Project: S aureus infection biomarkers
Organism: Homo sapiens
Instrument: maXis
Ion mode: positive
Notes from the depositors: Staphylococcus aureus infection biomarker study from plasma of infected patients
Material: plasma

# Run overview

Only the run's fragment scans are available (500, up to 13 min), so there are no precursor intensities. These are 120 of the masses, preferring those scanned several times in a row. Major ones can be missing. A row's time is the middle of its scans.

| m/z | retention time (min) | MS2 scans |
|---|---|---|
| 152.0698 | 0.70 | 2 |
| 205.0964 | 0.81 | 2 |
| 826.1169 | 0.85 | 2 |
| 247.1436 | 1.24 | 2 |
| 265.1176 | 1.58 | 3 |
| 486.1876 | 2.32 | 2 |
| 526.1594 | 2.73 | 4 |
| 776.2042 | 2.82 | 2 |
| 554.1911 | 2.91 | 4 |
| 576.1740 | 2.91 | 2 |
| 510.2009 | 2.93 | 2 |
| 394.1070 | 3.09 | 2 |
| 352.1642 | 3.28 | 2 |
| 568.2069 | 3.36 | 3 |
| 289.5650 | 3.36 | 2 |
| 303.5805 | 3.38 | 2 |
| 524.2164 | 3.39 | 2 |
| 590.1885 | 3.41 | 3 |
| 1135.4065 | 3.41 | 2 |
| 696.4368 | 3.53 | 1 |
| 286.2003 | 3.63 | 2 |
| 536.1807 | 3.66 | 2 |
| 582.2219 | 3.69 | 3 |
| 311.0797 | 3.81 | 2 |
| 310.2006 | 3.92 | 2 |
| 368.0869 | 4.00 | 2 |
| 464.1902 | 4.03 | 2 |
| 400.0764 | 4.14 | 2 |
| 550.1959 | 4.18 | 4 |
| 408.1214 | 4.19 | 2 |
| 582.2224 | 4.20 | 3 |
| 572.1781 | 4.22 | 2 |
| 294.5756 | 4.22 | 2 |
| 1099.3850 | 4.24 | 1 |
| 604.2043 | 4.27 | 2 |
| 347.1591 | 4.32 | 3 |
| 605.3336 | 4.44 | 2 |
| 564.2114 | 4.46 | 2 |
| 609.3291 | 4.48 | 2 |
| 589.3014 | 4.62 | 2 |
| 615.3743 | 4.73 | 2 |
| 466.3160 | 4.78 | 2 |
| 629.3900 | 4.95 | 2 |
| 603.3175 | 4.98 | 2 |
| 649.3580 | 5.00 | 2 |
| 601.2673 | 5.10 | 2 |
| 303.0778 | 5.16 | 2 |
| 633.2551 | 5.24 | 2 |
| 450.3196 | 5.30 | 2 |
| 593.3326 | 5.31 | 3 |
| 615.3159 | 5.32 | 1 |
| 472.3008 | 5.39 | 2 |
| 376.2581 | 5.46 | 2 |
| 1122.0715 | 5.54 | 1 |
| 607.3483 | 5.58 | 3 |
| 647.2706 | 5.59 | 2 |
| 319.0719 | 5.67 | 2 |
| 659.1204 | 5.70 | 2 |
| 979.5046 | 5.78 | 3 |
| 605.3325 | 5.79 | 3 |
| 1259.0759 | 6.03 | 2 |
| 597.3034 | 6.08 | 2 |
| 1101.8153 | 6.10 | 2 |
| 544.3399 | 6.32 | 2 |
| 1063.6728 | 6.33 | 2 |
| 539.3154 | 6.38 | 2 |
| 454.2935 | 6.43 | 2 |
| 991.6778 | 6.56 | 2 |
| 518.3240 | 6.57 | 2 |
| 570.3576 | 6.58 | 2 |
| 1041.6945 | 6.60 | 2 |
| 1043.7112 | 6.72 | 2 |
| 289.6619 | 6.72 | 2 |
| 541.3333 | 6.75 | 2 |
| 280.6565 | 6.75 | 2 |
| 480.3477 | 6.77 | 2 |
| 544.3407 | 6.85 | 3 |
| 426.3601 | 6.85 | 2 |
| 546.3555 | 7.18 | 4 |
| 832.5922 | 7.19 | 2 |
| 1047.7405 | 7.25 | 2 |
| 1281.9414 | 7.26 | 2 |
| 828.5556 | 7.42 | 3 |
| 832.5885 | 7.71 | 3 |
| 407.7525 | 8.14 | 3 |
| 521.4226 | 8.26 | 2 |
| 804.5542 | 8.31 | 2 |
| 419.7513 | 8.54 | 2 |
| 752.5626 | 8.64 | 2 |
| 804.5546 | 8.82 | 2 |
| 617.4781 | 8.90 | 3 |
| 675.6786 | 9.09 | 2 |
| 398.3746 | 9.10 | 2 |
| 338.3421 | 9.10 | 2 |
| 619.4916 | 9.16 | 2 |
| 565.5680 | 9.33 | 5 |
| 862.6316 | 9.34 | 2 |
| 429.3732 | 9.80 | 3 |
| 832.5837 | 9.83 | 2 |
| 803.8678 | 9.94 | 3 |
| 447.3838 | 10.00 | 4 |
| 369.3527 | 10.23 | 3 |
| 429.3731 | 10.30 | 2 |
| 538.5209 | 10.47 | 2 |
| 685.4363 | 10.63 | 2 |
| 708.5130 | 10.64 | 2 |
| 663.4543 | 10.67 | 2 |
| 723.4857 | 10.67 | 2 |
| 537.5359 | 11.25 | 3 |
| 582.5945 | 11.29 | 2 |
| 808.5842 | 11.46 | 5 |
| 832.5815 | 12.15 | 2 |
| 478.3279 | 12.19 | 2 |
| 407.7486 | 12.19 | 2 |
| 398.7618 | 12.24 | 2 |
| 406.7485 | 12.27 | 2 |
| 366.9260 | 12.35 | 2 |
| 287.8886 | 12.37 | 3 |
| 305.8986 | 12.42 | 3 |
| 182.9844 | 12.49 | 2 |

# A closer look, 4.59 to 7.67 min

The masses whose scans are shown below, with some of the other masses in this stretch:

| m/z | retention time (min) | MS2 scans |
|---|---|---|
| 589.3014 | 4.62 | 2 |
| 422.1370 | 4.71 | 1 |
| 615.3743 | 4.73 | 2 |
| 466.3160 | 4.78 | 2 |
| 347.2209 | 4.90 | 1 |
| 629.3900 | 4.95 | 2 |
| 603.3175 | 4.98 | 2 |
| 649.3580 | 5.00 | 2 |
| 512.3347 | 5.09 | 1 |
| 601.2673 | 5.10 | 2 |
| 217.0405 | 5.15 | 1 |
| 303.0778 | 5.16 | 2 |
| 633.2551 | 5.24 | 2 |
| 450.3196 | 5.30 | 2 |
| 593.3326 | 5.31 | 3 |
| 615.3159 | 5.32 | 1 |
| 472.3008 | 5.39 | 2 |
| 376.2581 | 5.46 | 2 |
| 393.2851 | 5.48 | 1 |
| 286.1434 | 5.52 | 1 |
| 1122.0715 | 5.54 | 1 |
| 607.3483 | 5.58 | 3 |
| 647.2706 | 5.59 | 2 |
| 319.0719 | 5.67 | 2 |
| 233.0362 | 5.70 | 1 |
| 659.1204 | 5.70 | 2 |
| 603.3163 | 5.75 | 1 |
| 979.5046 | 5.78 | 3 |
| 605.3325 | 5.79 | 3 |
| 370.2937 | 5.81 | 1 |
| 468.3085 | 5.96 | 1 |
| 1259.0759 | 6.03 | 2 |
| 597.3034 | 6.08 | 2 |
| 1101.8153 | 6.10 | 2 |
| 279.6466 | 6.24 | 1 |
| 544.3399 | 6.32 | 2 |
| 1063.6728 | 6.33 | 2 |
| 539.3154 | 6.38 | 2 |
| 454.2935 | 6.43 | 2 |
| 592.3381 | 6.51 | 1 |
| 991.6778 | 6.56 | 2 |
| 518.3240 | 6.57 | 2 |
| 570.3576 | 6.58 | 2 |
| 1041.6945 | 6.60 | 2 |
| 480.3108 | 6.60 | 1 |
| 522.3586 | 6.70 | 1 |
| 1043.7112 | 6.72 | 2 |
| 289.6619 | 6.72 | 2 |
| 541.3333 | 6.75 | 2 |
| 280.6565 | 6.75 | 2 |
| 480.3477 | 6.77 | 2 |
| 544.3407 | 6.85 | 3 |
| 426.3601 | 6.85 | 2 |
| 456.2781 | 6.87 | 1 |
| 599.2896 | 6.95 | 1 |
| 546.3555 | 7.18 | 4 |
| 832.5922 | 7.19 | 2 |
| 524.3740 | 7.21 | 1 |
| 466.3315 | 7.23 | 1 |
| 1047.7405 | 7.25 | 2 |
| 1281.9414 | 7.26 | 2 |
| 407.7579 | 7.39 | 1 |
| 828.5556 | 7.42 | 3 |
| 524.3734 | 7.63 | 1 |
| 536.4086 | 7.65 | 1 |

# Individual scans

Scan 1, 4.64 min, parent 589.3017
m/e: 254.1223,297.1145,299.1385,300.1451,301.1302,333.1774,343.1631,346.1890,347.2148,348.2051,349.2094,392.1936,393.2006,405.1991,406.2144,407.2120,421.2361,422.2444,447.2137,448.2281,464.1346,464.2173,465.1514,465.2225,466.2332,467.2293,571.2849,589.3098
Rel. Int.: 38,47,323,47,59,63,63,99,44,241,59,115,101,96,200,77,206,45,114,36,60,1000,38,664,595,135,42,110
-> C33H41N4O6+; most likely C33H40N4O6 as [M+H]+. No structure assigned. (p = 0.86). Class: Tetrapyrroles and derivatives.
Structure candidates for C33H40N4O6 [M+H]+, most likely first:
  CC=C1C(=CC2=NC(=Cc3[nH]c(CC4NC(=O)C(CC)=C4C)c(C)c3CCC(=O)O)C(CCC(=O)O)=C2C)NC(=O)C1C (in silico): 0.13
  other: 0.87
Fragment ions:
  m/z 299.1385 C17H19N2O3+
  m/z 300.1451 C14H22NO6+
  m/z 346.1890 C22H24N3O+
  m/z 348.2051 C22H26N3O+
  m/z 392.1936 C23H26N3O3+
  m/z 405.1991 C21H29N2O6+
  m/z 447.2137 C28H31O5+
  m/z 465.2225 C28H33O6+
  m/z 571.2849 C33H39N4O5+ loss of H2O

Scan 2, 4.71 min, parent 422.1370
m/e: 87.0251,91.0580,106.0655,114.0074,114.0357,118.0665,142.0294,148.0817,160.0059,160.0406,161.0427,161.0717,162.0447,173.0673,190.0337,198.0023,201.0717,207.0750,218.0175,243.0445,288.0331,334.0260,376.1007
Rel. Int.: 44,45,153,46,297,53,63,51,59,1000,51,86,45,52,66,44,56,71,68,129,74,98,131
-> C19H24N3O6S+; most likely C19H23N3O6S as [M+H]+. No structure assigned. (p = 0.96). Class: Peptidomimetics.
Structure candidates for C19H23N3O6S [M+H]+, most likely first:
  CCOC(=O)NC(C(=O)NC1C(=O)N2C1SC(C)(C)C2C(=O)O)c1ccccc1 (in silico): 0.14
  CC(=O)OCOC(=O)C1N2C(=O)C(NC(=O)C(N)c3ccccc3)C2SC1(C)C: 0.10
  CCOC(=O)C(NC(=O)C(N=C=O)c1ccccc1)C1NC(C(=O)O)C(C)(C)S1 (in silico): 0.05
  other: 0.71
Fragment ions:
  m/z 87.0251 C4H7S+
  m/z 91.0580 C4H11S+
  m/z 106.0655 C7H8N+
  m/z 114.0357 C5H8NS+
  m/z 160.0059 C5H6NO3S+
  m/z 161.0717 C9H9N2O+
  m/z 207.0750 C10H11N2O3+
  m/z 288.0331 C14H10NO4S+

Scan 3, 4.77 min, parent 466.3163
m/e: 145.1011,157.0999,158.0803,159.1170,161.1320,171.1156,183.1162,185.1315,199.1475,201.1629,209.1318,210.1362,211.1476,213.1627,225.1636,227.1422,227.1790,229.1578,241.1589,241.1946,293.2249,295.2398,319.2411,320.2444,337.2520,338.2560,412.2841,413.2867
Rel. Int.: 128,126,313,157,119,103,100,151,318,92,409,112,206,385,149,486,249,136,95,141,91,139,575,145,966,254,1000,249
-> [M+H]+ of C26H43NO6, probably glycocholic acid, CC(CCC(=O)NCC(=O)O)C1CCC2C3C(O)CC4CC(O)CCC4(C)C3CC(O)C12C. (p = 0.86). Class: Steroids and steroid derivatives.
Structure candidates for C26H43NO6 [M+H]+, most likely first:
  glycocholic acid, CC(CCC(=O)NCC(=O)O)C1CCC2C3C(O)CC4CC(O)CCC4(C)C3CC(O)C12C: 0.86
  other: 0.14
Fragment ions:
  m/z 145.1011 C11H13+
  m/z 157.0999 C12H13+
  m/z 158.0803 C7H12NO3+ (piece *C(C)CCC(=O)NCC(=O)O)
  m/z 159.1170 C12H15+
  m/z 161.1320 C12H17+
  m/z 171.1156 C13H15+
  m/z 183.1162 C14H15+
  m/z 185.1315 C14H17+
  m/z 199.1475 C15H19+
  m/z 201.1629 C15H21+
  m/z 209.1318 C16H17+
  m/z 211.1476 C16H19+
  m/z 213.1627 C16H21+
  m/z 225.1636 C17H21+
  m/z 227.1422 C16H19O+
  m/z 227.1790 C17H23+
  m/z 229.1578 C16H21O+
  m/z 241.1589 C17H21O+
  m/z 241.1946 C18H25+
  m/z 319.2411 C24H31+
  m/z 337.2520 C24H33O+
  m/z 412.2841 C26H38NO3+ loss of 3 H2O

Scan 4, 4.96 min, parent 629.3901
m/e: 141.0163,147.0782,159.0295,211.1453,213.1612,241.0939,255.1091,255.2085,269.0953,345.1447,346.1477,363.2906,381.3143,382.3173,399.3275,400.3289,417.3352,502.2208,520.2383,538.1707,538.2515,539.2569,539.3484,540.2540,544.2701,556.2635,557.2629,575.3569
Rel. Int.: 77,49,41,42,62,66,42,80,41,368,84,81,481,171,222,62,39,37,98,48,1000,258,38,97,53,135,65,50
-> Ion formula probably C33H57O11+. A better scan would help confirm this. Some main peaks are unassigned, so the spectrum may be mixed.

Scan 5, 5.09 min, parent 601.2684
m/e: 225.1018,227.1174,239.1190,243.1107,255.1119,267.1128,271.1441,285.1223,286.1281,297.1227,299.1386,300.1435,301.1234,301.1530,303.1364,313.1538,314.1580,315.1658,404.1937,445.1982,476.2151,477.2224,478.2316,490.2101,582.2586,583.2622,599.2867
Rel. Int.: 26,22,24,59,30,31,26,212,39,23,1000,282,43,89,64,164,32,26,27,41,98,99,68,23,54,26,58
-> C33H37N4O7+; most likely C33H36N4O7 as [M+H]+. No structure assigned. (p = 0.90). Class: Tetrapyrroles and derivatives.
Fragment ions:
  m/z 285.1223 C16H17N2O3+
  m/z 299.1386 C17H19N2O3+
  m/z 301.1234 C21H17O2+
  m/z 313.1538 C18H21N2O3+
  m/z 476.2151 C27H30N3O5+

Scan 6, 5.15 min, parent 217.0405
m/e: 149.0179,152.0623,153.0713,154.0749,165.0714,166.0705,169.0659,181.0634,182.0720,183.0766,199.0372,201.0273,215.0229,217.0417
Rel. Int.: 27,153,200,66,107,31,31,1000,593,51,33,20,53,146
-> Composition C13H10ClO+; not identified further. (p = 0.98).
Fragment ions:
  m/z 153.0713 C12H9+ loss of CHClO
  m/z 165.0714 C13H9+ loss of HClO
  m/z 181.0634 C13H9O+ loss of HCl
  m/z 217.0417 C13H10ClO+ precursor

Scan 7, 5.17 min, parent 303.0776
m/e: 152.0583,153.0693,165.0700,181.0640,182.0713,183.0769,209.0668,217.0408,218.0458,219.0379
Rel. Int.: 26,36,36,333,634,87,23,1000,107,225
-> Ion formula probably C17H16ClO3+. (p = 0.77).
Fragment ions:
  m/z 217.0408 C13H10ClO+ loss of C4H6O2

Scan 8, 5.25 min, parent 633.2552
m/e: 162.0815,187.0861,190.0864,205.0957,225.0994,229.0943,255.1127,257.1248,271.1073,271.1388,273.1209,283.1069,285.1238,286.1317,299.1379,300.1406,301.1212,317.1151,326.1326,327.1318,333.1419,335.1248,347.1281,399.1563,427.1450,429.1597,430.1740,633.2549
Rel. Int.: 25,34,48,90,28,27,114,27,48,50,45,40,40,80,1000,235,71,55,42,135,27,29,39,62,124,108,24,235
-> Ion formula probably C33H37N4O9+. (p = 0.66).
Fragment ions:
  m/z 190.0864 C11H12NO2+
  m/z 205.0957 C11H13N2O2+
  m/z 255.1127 C15H15N2O2+
  m/z 271.1073 C15H15N2O3+
  m/z 283.1069 C16H15N2O3+
  m/z 286.1317 C19H16N3+
  m/z 299.1379 C17H19N2O3+
  m/z 326.1326 C14H20N3O6+
  m/z 633.2549 C33H37N4O9+ precursor

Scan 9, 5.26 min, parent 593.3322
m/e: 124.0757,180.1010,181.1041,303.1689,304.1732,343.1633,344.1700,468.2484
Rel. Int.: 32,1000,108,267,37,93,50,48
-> C33H45N4O6+; most likely C33H44N4O6 as [M+H]+. No structure assigned. (p = 0.81). Class: Tetrapyrroles and derivatives. A better scan would help confirm this.
Structure candidates for C33H44N4O6 [M+H]+, most likely first:
  Urobilinogen, CCC1=C(C)C(Cc2[nH]c(Cc3[nH]c(CC4NC(=O)C(C)=C4CC)c(C)c3CCC(=O)O)c(CCC(=O)O)c2C)NC1=O: 0.45
  other: 0.55
Fragment ions:
  m/z 180.1010 C10H14NO2+

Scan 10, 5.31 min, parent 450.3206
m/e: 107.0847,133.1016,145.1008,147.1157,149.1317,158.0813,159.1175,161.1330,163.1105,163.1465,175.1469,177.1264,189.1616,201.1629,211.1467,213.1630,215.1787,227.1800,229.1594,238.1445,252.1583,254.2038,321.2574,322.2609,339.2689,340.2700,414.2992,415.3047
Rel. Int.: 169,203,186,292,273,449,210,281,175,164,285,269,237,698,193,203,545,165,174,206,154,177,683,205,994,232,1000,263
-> [M+H]+ of C26H43NO5, probably Glycoursodeoxycholic acid, CC(CCC(=O)NCC(=O)O)C1CCC2C3C(O)CC4CC(O)CCC4(C)C3CCC12C. (p = 0.83). Class: Steroids and steroid derivatives.
Structure candidates for C26H43NO5 [M+H]+, most likely first:
  Glycoursodeoxycholic acid, CC(CCC(=O)NCC(=O)O)C1CCC2C3C(O)CC4CC(O)CCC4(C)C3CCC12C: 0.83
  glycodeoxycholic acid, CC(CCC(=O)NCC(=O)O)C1CCC2C3CCC4CC(O)CCC4(C)C3CC(O)C12C: 0.03
  other: 0.14
Fragment ions:
  m/z 107.0847 C8H11+
  m/z 133.1016 C10H13+
  m/z 145.1008 C11H13+
  m/z 147.1157 C11H15+
  m/z 149.1317 C11H17+
  m/z 158.0813 C7H12NO3+ (piece *C(C)CCC(=O)NCC(=O)O)
  m/z 159.1175 C12H15+
  m/z 161.1330 C12H17+
  m/z 163.1105 C11H15O+
  m/z 163.1465 C12H19+
  m/z 175.1469 C13H19+
  m/z 177.1264 C12H17O+
  m/z 189.1616 C14H21+
  m/z 201.1629 C15H21+
  m/z 211.1467 C16H19+
  m/z 213.1630 C16H21+
  m/z 215.1787 C16H23+
  m/z 227.1800 C17H23+
  m/z 229.1594 C16H21O+
  m/z 238.1445 C13H20NO3+
  m/z 252.1583 C14H22NO3+
  m/z 321.2574 C24H33+
  m/z 339.2689 C24H35O+
  m/z 414.2992 C26H40NO3+ loss of 2 H2O

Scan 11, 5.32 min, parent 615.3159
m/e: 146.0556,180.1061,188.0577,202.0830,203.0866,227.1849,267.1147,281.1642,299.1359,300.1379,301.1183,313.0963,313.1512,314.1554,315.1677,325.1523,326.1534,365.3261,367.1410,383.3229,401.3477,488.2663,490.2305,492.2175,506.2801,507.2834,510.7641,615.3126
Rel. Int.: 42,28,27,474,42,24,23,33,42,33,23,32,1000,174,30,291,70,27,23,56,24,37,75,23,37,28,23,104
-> Comes out with scan 9, and together they fit one molecule, C33H44N4O6, as [M+H]+ there and [M+Na]+ here. [M+Na]+ of C33H44N4O6, probably Urobilinogen, CCC1=C(C)C(Cc2[nH]c(Cc3[nH]c(CC4NC(=O)C(C)=C4CC)c(C)c3CCC(=O)O)c(CCC(=O)O)c2C)NC1=O. (p = 0.71). Class: Tetrapyrroles and derivatives.
Structure candidates for C33H44N4O6 [M+Na]+, most likely first:
  Urobilinogen, CCC1=C(C)C(Cc2[nH]c(Cc3[nH]c(CC4NC(=O)C(C)=C4CC)c(C)c3CCC(=O)O)c(CCC(=O)O)c2C)NC1=O: 0.71
  CCC1=C(C)C(Cc2[nH]c(Cc3[nH]c(CC4NC(=O)C(CC)=C4C)c(C)c3CCC(=O)O)c(CCC(=O)O)c2C)NC1=O: 0.08
  other: 0.21

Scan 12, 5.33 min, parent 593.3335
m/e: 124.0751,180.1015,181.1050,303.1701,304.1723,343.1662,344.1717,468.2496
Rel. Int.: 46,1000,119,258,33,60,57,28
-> Elutes with scan 11, and together they fit one molecule, C33H44N4O6, as [M+Na]+ there and [M+H]+ here. [M+H]+ of C33H44N4O6; best candidate, uncertain: Urobilinogen, CCC1=C(C)C(Cc2[nH]c(Cc3[nH]c(CC4NC(=O)C(C)=C4CC)c(C)c3CCC(=O)O)c(CCC(=O)O)c2C)NC1=O. (p = 0.55). Class: Tetrapyrroles and derivatives. A better scan would help confirm this.
Structure candidates for C33H44N4O6 [M+H]+, most likely first:
  Urobilinogen, CCC1=C(C)C(Cc2[nH]c(Cc3[nH]c(CC4NC(=O)C(C)=C4CC)c(C)c3CCC(=O)O)c(CCC(=O)O)c2C)NC1=O: 0.55
  other: 0.45
Fragment ions:
  m/z 124.0751 C7H10NO+
  m/z 180.1015 C10H14NO2+

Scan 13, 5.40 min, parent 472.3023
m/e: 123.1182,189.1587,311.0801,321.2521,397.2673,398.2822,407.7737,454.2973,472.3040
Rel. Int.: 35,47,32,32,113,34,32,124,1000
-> Ion formula probably C26H43NNaO5+. (p = 0.68). Class: Steroids and steroid derivatives.
Fragment ions:
  m/z 123.1182 C9H15+
  m/z 397.2673 C24H38NaO3+ loss of C2H5NO2
  m/z 472.3040 C26H43NNaO5+ precursor

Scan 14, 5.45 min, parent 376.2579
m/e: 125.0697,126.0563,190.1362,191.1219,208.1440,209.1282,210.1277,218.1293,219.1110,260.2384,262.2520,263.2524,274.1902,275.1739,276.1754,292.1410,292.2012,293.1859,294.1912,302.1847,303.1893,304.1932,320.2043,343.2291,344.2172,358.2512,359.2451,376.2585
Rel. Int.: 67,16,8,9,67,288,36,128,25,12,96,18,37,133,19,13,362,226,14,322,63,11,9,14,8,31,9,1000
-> [M+H]+ of C21H33N3O3; best candidate, uncertain: CC(C)(C)C(=O)Nc1cc(NC(=O)C(C)(C)C)cc(NC(=O)C(C)(C)C)c1. (p = 0.70). Class: Benzene and substituted derivatives.
Structure candidates for C21H33N3O3 [M+H]+, most likely first:
  CC(C)(C)C(=O)Nc1cc(NC(=O)C(C)(C)C)cc(NC(=O)C(C)(C)C)c1: 0.70
  other: 0.30
Fragment ions:
  m/z 125.0697 C6H9N2O+
  m/z 126.0563 C6H8NO2+
  m/z 208.1440 C11H18N3O+
  m/z 209.1282 C11H17N2O2+
  m/z 218.1293 C12H16N3O+
  m/z 219.1110 C12H15N2O2+
  m/z 262.2520 C18H32N+
  m/z 274.1902 C16H24N3O+
  m/z 275.1739 C16H23N2O2+
  m/z 292.2012 C16H26N3O2+ loss of C5H8O
  m/z 302.1847 C17H24N3O2+ loss of C4H10O
  m/z 358.2512 C21H32N3O2+ loss of H2O
  m/z 376.2585 C21H34N3O3+ precursor

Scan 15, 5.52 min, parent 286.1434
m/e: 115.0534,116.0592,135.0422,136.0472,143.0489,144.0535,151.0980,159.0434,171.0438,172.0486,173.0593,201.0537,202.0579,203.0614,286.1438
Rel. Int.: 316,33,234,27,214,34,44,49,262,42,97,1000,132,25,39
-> Composition C17H20NO3+; not identified further. (p = 1.00). Class: Benzodioxoles.
Fragment ions:
  m/z 115.0534 C9H7+
  m/z 135.0422 C8H7O2+
  m/z 143.0489 C10H7O+
  m/z 159.0434 C10H7O2+
  m/z 171.0438 C11H7O2+
  m/z 173.0593 C11H9O2+
  m/z 201.0537 C12H9O3+ loss of C5H11N
  m/z 286.1438 C17H20NO3+ precursor

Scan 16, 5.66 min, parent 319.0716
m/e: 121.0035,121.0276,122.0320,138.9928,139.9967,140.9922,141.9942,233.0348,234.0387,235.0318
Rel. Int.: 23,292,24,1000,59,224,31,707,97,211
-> [M+H]+ of C17H15ClO4; best candidate, uncertain: Fenofibric acid, CC(C)(Oc1ccc(C(=O)c2ccc(Cl)cc2)cc1)C(=O)O. A better scan would help confirm this. (p = 0.56).
Structure candidates for C17H15ClO4 [M+H]+, most likely first:
  Fenofibric acid, CC(C)(Oc1ccc(C(=O)c2ccc(Cl)cc2)cc1)C(=O)O: 0.56
  other: 0.44
Fragment ions:
  m/z 121.0276 C7H5O2+
  m/z 138.9928 C7H4ClO+
  m/z 233.0348 C13H10ClO2+ loss of C4H6O2
  m/z 235.0318 C16H8Cl+

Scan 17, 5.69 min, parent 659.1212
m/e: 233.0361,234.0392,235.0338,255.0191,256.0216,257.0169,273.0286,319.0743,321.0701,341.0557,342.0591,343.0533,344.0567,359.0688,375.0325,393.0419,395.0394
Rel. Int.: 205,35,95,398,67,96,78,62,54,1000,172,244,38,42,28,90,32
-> Appears at about the same time as scan 16, and the two masses fit one molecule, C17H15ClO4, as [M+H]+ there and [2M+Na]+ here. So this ion is probably C34H30Cl2NaO8+.

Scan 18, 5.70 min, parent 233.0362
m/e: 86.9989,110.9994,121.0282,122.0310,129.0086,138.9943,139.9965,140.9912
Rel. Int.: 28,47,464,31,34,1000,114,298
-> C13H10ClO2+; most likely C13H9ClO2 as [M+H]+. No structure assigned. (p = 0.99).
Structure candidates for C13H9ClO2 [M+H]+, most likely first:
  4-Chloro-4'-hydroxybenzophenone, O=C(c1ccc(O)cc1)c1ccc(Cl)cc1: 0.12
  other: 0.88
Fragment ions:
  m/z 110.9994 C6H4Cl+
  m/z 121.0282 C7H5O2+
  m/z 138.9943 C7H4ClO+ loss of C6H6O

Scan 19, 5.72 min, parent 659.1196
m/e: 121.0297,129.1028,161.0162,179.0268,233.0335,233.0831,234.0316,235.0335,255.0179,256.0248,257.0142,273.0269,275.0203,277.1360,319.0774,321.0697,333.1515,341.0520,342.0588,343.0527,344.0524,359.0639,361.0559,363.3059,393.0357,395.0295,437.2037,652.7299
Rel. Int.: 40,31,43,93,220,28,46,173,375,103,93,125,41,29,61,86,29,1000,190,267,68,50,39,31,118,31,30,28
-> Elutes with scan 16, and together they fit one molecule, C17H15ClO4, as [M+H]+ there and [2M+Na]+ here. The ion is then C34H30Cl2NaO8+.
Fragment ions:
  m/z 121.0297 C7H5O2+
  m/z 161.0162 C10H6Cl+
  m/z 179.0268 C10H8ClO+

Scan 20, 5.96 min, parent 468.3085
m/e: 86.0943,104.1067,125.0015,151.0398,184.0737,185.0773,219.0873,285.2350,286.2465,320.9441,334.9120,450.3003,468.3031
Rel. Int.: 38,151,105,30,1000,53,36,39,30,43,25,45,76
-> Composition C22H47NO7P+; not identified further. (p = 1.00). Class: Glycerophospholipids.
Fragment ions:
  m/z 104.1067 C5H14NO+
  m/z 450.3003 C22H45NO6P+ loss of H2O
  m/z 468.3031 C22H47NO7P+ precursor

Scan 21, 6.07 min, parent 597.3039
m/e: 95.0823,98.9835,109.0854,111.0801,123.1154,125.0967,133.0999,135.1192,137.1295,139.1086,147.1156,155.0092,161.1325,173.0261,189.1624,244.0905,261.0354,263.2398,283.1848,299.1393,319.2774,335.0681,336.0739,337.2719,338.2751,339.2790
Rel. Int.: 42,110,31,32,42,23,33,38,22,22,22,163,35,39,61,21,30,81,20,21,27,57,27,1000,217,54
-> Tentatively the lipid LPI 18:2 (C27H49O12P, [M+H]+). (p = 0.66).
Fragment ions:
  m/z 98.9835 H4O4P+
  m/z 123.1154 C9H15+
  m/z 155.0092 C3H8O5P+
  m/z 189.1624 C14H21+
  m/z 337.2719 C21H37O3+

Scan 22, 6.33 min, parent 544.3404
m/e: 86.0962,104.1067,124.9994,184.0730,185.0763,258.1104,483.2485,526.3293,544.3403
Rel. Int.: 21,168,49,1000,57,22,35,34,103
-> Tentatively the lipid LPC 20:4 (C28H50NO7P, [M+H]+). (p = 0.59).
Fragment ions:
  m/z 104.1067 C5H14NO+
  m/z 124.9994 C2H6O4P+
  m/z 184.0730 C5H15NO4P+
  m/z 544.3403 C28H51NO7P+ precursor

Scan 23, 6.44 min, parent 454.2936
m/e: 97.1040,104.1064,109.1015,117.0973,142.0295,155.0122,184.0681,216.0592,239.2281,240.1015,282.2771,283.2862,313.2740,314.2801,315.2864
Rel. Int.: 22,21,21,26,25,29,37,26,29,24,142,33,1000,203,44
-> Probably LPE 16:0, C21H44NO7P, as [M+H]+. (p = 0.83).
Fragment ions:
  m/z 282.2771 C18H36NO+
  m/z 313.2740 C19H37O3+

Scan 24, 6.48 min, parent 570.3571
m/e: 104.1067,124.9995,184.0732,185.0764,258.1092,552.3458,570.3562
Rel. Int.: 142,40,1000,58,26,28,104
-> C30H53NO7P+; most likely C30H52NO7P as [M+H]+. No structure assigned. (p = 0.97). Class: Glycerophospholipids.
Fragment ions:
  m/z 104.1067 C5H14NO+
  m/z 124.9995 C2H6O4P+
  m/z 570.3562 C30H53NO7P+ precursor

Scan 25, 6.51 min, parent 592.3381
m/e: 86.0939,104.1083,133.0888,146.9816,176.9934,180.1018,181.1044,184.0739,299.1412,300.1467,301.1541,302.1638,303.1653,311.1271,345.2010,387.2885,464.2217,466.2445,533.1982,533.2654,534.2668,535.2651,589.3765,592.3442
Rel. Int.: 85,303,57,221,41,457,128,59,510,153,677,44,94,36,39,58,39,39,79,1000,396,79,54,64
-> Elutes with scan 24, and the two masses fit one molecule, C30H52NO7P, as [M+H]+ there and [M+Na]+ here. Tentatively the lipid LPC 22:5 (C30H52NO7P, [M+Na]+). (p = 0.59).
Fragment ions:
  m/z 104.1083 C5H14NO+
  m/z 146.9816 C2H5NaO4P+
  m/z 180.1018 C10H14NO2+
  m/z 533.2654 C27H43NaO7P+ loss of C3H9N

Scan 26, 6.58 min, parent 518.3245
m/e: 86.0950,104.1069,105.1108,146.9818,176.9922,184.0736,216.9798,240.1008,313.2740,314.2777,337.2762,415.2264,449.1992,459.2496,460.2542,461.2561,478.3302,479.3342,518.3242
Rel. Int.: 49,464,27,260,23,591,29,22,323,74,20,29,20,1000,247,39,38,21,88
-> Probably LPC 16:0, C24H50NO7P, as [M+Na]+. (p = 0.85).
Fragment ions:
  m/z 86.0950 C5H12N+
  m/z 104.1069 C5H14NO+
  m/z 146.9818 C2H5NaO4P+
  m/z 313.2740 C19H37O3+
  m/z 459.2496 C21H41NaO7P+ loss of C3H9N
  m/z 518.3242 C24H50NNaO7P+ precursor

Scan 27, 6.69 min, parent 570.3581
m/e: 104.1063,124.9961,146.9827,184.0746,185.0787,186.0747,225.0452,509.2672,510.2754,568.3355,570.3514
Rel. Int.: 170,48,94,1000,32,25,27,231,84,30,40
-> Elutes with scan 25, and together they fit one molecule, C30H52NO7P, as [M+Na]+ there and [M+H]+ here. Probably LPC 22:5, C30H52NO7P, as [M+H]+. (p = 0.86).
Fragment ions:
  m/z 104.1063 C5H14NO+
  m/z 146.9827 C4H4O4P+
  m/z 570.3514 C30H53NO7P+ precursor

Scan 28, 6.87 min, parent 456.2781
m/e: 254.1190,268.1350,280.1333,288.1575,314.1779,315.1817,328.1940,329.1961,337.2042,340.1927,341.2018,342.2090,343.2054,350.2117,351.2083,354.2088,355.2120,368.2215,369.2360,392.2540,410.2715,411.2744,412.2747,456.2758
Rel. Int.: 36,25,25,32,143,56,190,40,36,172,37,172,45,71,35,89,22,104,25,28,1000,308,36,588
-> Composition C27H38NO5+; not identified further. (p = 0.95).
Structure candidates for C27H37NO5 [M+H]+, most likely first:
  PPAR(alpha)-MO-1, CCCCCCN(CCc1ccccc1)C(=O)COc1ccc(CC(OCC)C(=O)O)cc1: 0.06
  CC(C)=CCCC(C)=CCCC1(C)Cc2c(c(O)cc3c2CN(C(C)C(=O)O)C3=O)CC1O (in silico): 0.06
  other: 0.88
Fragment ions:
  m/z 314.1779 C19H24NO3+
  m/z 340.1927 C21H26NO3+
  m/z 342.2090 C21H28NO3+
  m/z 343.2054 C25H27O+
  m/z 350.2117 C23H28NO2+
  m/z 354.2088 C22H28NO3+
  m/z 368.2215 C23H30NO3+ loss of C4H8O2
  m/z 410.2715 C26H36NO3+ loss of CH2O2
  m/z 456.2758 C27H38NO5+ precursor

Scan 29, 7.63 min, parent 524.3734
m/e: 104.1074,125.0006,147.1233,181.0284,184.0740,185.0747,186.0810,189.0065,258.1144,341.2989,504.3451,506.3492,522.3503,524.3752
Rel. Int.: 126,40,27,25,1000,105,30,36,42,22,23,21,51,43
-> Composition C26H55NO7P+; not identified further. (p = 1.00). Class: Glycerophospholipids.
Fragment ions:
  m/z 104.1074 C5H14NO+
  m/z 524.3752 C26H55NO7P+ precursor

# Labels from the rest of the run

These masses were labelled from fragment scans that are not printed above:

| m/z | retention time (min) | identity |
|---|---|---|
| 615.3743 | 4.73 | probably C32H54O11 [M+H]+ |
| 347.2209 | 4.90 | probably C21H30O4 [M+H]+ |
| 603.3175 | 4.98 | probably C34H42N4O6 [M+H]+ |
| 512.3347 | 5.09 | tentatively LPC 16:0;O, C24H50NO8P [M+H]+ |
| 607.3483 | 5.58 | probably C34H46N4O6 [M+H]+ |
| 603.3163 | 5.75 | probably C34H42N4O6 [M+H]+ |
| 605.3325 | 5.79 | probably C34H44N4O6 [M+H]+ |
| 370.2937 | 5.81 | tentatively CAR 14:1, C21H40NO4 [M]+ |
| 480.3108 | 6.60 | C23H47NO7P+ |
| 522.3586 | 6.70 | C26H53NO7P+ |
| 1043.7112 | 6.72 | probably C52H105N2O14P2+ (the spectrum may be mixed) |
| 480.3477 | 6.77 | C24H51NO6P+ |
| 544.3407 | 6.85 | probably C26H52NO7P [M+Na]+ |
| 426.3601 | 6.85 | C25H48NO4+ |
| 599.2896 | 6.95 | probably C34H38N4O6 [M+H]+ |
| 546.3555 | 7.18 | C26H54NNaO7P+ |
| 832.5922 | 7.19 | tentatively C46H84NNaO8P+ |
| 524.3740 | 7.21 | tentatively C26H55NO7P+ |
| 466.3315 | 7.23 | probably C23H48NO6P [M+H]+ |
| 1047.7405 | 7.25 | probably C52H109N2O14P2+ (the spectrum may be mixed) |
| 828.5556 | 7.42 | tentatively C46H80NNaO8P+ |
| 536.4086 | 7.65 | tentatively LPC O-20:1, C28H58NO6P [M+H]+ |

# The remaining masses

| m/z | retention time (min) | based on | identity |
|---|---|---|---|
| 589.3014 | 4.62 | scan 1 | probably C33H40N4O6 [M+H]+ |
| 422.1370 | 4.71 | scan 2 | probably C19H23N3O6S [M+H]+ |
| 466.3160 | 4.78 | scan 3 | likely glycocholic acid, C26H43NO6 [M+H]+ |
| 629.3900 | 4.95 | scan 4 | tentatively C33H57O11+ (the spectrum may be mixed) |
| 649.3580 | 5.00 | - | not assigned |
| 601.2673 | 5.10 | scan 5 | probably C33H36N4O7 [M+H]+ |
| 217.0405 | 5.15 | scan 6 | C13H10ClO+ |
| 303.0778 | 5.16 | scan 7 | tentatively C17H16ClO3+ |
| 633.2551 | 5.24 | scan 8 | tentatively C33H37N4O9+ |
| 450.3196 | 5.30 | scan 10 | likely Glycoursodeoxycholic acid, C26H43NO5 [M+H]+ |
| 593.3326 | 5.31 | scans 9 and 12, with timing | probably [M+H]+ of the molecule that gives 615.3159 (likely Urobilinogen) |
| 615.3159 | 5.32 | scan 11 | likely Urobilinogen, C33H44N4O6 [M+Na]+ |
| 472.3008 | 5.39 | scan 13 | tentatively C26H43NNaO5+ |
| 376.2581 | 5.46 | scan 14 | tentatively CC(C)(C)C(=O)Nc1cc(NC(=O)C(C)(C)C)cc(NC(=O)C(C)(C)C)c1, C21H33N3O3 [M+H]+, usually a lab contaminant |
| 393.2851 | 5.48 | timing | probably [M+NH4]+ of the molecule that gives 376.2581 (C21H33N3O3), usually a lab contaminant |
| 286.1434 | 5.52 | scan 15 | C17H20NO3+ |
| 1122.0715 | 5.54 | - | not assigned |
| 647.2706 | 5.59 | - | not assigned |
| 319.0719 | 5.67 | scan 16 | tentatively Fenofibric acid, C17H15ClO4 [M+H]+ |
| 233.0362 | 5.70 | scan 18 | probably C13H9ClO2 [M+H]+ |
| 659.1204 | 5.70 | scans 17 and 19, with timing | probably [2M+Na]+ of the molecule that gives 319.0719 (tentatively Fenofibric acid) |
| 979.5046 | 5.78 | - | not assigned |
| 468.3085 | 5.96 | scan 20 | C22H47NO7P+ |
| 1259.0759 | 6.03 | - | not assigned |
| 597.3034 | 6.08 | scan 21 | tentatively LPI 18:2, C27H49O12P [M+H]+ |
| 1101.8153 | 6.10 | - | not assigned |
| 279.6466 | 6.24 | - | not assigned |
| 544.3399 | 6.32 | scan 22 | tentatively LPC 20:4, C28H50NO7P [M+H]+ |
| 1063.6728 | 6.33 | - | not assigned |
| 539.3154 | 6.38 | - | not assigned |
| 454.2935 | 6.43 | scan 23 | likely LPE 16:0, C21H44NO7P [M+H]+ |
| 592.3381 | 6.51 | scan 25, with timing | probably [M+Na]+ of the molecule that gives 570.3576 (likely LPC 22:5) |
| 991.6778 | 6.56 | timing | probably [2M+H]+ of the molecule that gives 518.3240 (likely LPC 16:0) |
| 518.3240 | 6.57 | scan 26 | likely LPC 16:0, C24H50NO7P [M+Na]+ |
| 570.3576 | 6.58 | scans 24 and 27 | likely LPC 22:5, C30H52NO7P [M+H]+ |
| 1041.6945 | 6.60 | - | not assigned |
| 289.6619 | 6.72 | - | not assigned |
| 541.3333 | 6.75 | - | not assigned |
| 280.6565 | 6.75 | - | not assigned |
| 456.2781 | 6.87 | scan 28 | C27H38NO5+ |
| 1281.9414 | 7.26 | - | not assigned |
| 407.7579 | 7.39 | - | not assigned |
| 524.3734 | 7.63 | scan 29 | C26H55NO7P+ |

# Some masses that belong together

- At 5.32 min, 2 masses probably come from one molecule, likely Urobilinogen (C33H44N4O6): 615.3159 [M+Na]+ and 593.3326 [M+H]+.
- At 5.46 min, 2 masses probably come from one molecule, tentatively CC(C)(C)C(=O)Nc1cc(NC(=O)C(C)(C)C)cc(NC(=O)C(C)(C)C)c1 (C21H33N3O3), usually a lab contaminant: 376.2581 [M+H]+ and 393.2851 [M+NH4]+.
- At 5.67 min, 2 masses probably come from one molecule, tentatively Fenofibric acid (C17H15ClO4): 319.0719 [M+H]+ and 659.1204 [2M+Na]+.
- At 6.57 min, 2 masses probably come from one molecule, likely LPC 16:0 (C24H50NO7P): 518.3240 [M+Na]+ and 991.6778 [2M+H]+.
- At 6.58 min, 2 masses probably come from one molecule, likely LPC 22:5 (C30H52NO7P): 570.3576 [M+H]+ and 592.3381 [M+Na]+.